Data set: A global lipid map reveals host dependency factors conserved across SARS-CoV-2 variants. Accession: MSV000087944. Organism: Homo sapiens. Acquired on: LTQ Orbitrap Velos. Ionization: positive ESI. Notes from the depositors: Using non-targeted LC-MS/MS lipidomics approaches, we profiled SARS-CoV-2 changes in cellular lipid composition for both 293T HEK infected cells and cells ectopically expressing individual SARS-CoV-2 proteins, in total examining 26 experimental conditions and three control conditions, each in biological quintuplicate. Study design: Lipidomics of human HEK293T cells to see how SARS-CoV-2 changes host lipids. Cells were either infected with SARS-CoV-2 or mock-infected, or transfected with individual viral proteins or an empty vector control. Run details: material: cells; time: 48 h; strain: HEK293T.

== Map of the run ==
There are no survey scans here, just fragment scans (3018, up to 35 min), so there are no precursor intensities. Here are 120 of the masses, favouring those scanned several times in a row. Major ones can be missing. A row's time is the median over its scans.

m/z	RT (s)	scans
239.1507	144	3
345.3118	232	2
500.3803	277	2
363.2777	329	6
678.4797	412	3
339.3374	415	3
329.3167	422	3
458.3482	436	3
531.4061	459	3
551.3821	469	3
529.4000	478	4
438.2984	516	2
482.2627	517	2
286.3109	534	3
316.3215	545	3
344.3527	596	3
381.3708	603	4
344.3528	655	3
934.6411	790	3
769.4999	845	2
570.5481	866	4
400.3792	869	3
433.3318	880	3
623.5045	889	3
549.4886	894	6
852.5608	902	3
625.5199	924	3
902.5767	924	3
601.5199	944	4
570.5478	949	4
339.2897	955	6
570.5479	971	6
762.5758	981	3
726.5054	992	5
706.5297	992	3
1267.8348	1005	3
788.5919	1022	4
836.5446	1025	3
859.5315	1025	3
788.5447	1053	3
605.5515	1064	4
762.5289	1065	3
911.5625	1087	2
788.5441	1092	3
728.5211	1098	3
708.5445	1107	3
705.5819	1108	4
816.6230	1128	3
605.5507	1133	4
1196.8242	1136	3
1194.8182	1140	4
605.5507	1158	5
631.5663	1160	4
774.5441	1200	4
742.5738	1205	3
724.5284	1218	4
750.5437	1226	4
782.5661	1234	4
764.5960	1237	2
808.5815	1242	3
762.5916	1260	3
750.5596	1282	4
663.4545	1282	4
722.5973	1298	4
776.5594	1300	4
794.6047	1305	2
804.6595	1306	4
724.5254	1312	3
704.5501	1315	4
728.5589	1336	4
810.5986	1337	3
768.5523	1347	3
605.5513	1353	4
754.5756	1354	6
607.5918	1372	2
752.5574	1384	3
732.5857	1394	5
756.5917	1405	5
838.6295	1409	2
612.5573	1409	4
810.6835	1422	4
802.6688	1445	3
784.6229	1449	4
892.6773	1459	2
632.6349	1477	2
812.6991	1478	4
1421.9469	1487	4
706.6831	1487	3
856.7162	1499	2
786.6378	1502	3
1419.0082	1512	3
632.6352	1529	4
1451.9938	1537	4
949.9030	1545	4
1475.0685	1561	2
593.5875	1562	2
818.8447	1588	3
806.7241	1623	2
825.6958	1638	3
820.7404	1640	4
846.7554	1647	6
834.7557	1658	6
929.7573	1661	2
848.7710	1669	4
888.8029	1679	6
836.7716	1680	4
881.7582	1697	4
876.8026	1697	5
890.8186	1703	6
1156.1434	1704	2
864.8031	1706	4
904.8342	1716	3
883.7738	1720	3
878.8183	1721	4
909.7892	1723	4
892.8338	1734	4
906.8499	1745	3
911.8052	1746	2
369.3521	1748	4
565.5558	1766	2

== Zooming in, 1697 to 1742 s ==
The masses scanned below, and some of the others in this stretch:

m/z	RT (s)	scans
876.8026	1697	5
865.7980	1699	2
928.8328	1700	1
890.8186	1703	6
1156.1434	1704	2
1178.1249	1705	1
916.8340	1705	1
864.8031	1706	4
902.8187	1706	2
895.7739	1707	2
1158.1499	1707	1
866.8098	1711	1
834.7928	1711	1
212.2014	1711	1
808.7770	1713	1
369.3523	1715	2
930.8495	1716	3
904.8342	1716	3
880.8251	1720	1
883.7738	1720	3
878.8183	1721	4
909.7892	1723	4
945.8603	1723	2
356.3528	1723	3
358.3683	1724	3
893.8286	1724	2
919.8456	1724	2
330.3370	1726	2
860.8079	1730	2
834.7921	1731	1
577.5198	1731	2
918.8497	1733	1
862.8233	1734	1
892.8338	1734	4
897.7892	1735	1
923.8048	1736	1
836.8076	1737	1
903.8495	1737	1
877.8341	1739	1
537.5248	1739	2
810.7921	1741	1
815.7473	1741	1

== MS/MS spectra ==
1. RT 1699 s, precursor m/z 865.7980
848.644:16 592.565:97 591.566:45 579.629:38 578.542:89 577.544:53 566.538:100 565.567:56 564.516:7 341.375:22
Tentative composition C53H105N2O6+. A better scan would help confirm this.

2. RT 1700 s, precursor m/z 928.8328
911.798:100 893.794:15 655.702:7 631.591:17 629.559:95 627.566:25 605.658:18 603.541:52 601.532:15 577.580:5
Losses from the precursor: H2O + NH3 to 893.794. Ion formula C59H110NO6+; adduct and structure open.

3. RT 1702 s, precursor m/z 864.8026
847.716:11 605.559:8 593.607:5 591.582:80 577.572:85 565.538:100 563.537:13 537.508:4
Ion formula C54H106NO6+; adduct and structure open. A better scan would help confirm this.

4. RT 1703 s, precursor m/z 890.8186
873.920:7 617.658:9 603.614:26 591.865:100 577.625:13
Tentative composition C56H108NO6+. A better scan would help confirm this. Some main peaks are unassigned, so the spectrum may be mixed.

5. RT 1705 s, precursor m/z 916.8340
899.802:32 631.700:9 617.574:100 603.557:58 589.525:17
Tentative composition C58H110NO6+.

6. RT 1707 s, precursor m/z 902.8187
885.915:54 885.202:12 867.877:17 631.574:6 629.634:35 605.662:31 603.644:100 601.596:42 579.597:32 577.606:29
Ion formula C57H108NO6+; adduct and structure open.

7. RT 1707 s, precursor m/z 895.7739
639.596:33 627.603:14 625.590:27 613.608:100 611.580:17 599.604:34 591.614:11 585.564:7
Ion formula C56H104NaO6+; adduct and structure open. A better scan would help confirm this.

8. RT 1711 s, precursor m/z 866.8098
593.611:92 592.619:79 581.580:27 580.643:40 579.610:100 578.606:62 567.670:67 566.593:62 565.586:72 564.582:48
Tentative composition C54H106NO6+. What was isolated is the M+2 isotope of that ion.

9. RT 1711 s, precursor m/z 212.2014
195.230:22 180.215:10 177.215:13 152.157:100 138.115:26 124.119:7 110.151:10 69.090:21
Ion formula C13H26NO+; adduct and structure open. Some main peaks are unassigned, so the spectrum may be mixed.

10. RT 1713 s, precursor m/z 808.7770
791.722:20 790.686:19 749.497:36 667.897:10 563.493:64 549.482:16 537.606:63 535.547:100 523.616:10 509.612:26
Tentative composition C51H102NO5+.

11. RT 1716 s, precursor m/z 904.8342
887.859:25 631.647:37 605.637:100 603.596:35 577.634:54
Ion formula C57H110NO6+; adduct and structure open. A better scan would help confirm this.

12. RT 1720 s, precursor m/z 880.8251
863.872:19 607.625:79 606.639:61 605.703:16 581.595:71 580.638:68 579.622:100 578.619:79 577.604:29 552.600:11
Tentative composition C55H108NO6+. What was isolated is the M+2 isotope of that ion.

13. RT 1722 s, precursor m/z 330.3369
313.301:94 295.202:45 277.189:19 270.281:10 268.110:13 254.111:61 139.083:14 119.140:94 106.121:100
Tentative composition C20H44NO2+. Some main peaks are unassigned, so the spectrum may be mixed.

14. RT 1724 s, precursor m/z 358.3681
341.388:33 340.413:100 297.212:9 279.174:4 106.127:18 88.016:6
Tentative composition C22H48NO2+. Some main peaks are unassigned, so the spectrum may be mixed.

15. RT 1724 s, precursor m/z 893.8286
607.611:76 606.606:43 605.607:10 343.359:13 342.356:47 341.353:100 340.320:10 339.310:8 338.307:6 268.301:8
Tentative composition C55H109N2O6+. Another ion of the same compound would help confirm this.

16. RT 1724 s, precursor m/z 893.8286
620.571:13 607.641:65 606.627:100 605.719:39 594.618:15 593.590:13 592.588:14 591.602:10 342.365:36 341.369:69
Tentative composition C55H109N2O6+. Another ion of the same compound would help confirm this.

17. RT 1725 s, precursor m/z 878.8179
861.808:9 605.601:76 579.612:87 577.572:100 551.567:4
Tentative composition C55H108NO6+.

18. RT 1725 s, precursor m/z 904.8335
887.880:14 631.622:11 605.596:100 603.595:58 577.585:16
Tentative composition C57H110NO6+. A better scan would help confirm this.

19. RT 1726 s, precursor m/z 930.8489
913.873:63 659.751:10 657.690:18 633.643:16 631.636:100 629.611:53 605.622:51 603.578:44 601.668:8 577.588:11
Peaks explained: 657.690 C46H89O+, 629.611 C39H81O5+. Tentative composition C59H112NO6+.

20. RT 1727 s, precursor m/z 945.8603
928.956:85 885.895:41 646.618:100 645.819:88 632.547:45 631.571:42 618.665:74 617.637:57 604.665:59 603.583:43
Tentative composition C59H113N2O6+. Another ion of the same compound would help confirm this.

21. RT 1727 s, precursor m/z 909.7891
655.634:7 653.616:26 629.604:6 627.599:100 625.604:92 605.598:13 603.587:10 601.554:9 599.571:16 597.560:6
Ion formula C57H106NaO6+; adduct and structure open. A better scan would help confirm this.

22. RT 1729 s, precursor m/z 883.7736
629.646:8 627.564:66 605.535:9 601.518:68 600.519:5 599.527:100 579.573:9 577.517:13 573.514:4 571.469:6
Likely formula C55H104O6 ([M+Na]+, ion C55H104NaO6+). A better scan would help confirm this.

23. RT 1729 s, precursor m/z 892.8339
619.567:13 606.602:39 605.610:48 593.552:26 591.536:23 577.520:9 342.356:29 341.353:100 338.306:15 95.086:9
Ion formula C56H110NO6+; adduct and structure open.

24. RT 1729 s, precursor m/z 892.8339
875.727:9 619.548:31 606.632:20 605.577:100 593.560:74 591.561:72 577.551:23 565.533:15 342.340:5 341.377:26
Ion formula C56H110NO6+; adduct and structure open. Class: Glycerolipids. A better scan would help confirm this.

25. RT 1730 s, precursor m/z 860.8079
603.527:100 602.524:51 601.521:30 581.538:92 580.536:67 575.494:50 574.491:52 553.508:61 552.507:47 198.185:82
Tentative composition C55H106NO5+.

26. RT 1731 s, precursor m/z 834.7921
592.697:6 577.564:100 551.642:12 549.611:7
Tentative composition C53H104NO5+.

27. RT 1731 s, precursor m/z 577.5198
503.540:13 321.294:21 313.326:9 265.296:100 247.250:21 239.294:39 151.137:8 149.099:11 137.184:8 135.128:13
Ion formula C37H69O4+; adduct and structure open. A better scan would help confirm this. Some main peaks are unassigned, so the spectrum may be mixed.

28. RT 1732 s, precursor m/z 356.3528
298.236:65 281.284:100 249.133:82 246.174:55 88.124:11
Ion formula C22H46NO2+; adduct and structure open.

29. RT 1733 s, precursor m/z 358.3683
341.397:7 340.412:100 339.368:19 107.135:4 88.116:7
Ion formula C22H48NO2+; adduct and structure open. A better scan would help confirm this.

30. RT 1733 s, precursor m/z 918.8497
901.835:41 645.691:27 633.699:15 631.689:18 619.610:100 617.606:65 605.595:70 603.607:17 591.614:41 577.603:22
Tentative composition C58H112NO6+.

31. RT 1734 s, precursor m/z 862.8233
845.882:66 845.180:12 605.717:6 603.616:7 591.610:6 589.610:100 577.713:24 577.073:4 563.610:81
Tentative composition C55H108NO5+.

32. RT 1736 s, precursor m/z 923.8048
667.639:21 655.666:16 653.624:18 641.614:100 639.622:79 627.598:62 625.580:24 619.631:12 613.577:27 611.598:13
Ion formula C58H108NaO6+; adduct and structure open. Another ion of the same compound would help confirm this.

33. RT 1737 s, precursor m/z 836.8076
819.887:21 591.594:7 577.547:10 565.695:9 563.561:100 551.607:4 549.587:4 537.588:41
Ion formula C53H106NO5+; adduct and structure open. A better scan would help confirm this.

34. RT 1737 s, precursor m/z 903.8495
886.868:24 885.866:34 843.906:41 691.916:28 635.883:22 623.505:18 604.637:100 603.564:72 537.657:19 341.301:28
Tentative composition C57H111N2O5+. Another ion of the same compound would help confirm this.

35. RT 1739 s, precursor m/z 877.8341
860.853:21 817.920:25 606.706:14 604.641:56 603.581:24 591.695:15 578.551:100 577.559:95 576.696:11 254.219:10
Fragment formulas: 604.641 C41H82NO+, 578.551 C37H72NO3+. Tentative composition C55H109N2O5+.

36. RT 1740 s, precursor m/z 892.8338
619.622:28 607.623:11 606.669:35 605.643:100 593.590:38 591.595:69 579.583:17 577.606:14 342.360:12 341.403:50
Tentative composition C56H110NO6+.

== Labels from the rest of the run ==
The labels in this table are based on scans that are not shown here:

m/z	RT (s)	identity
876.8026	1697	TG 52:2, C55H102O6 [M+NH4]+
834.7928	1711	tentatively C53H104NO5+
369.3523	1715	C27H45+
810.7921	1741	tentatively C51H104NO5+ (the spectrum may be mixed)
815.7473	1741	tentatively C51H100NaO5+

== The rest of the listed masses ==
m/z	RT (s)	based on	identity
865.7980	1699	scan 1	tentatively C53H105N2O6+
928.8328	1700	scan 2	probably C59H110NO6+
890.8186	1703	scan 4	tentatively C56H108NO6+ (the spectrum may be mixed)
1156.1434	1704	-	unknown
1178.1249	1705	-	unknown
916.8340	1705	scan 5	tentatively C58H110NO6+
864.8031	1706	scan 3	probably C54H106NO6+
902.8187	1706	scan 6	probably C57H108NO6+
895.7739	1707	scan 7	probably C56H104NaO6+
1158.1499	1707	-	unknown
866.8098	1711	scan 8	perhaps an isotope peak of C54H106NO6+
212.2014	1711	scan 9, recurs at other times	probably C13H26NO+ (the spectrum may be mixed) (perhaps background, or a peak's tail)
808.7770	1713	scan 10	tentatively C51H102NO5+
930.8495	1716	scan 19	tentatively C59H112NO6+
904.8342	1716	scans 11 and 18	probably C57H110NO6+
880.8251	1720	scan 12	perhaps an isotope peak of C55H108NO6+
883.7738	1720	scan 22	probably C55H104O6 [M+Na]+
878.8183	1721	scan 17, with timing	probably [M+NH4]+ of the molecule that gives 883.7738 (C55H104O6)
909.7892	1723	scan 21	probably C57H106NaO6+
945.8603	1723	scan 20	tentatively C59H113N2O6+
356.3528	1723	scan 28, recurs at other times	probably C22H46NO2+ (perhaps background, or a peak's tail)
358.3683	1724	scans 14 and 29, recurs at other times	tentatively C22H48NO2+ (the spectrum may be mixed) (perhaps background, or a peak's tail)
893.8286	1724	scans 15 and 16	tentatively C55H109N2O6+
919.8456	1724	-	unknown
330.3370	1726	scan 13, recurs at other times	tentatively C20H44NO2+ (the spectrum may be mixed) (perhaps background, or a peak's tail)
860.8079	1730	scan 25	tentatively C55H106NO5+
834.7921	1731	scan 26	tentatively C53H104NO5+
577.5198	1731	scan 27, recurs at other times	probably C37H69O4+ (the spectrum may be mixed) (perhaps background, or a peak's tail)
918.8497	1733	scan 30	tentatively C58H112NO6+
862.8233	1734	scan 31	tentatively C55H108NO5+
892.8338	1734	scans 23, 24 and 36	probably C56H110NO6+
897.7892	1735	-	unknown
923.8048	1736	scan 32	probably C58H108NaO6+
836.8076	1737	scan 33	probably C53H106NO5+
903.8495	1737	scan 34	tentatively C57H111N2O5+
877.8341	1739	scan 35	tentatively C55H109N2O5+
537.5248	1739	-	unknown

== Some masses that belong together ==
- At 1720 s, 2 masses probably come from one molecule, C55H104O6: 883.7738 [M+Na]+ and 878.8183 [M+NH4]+.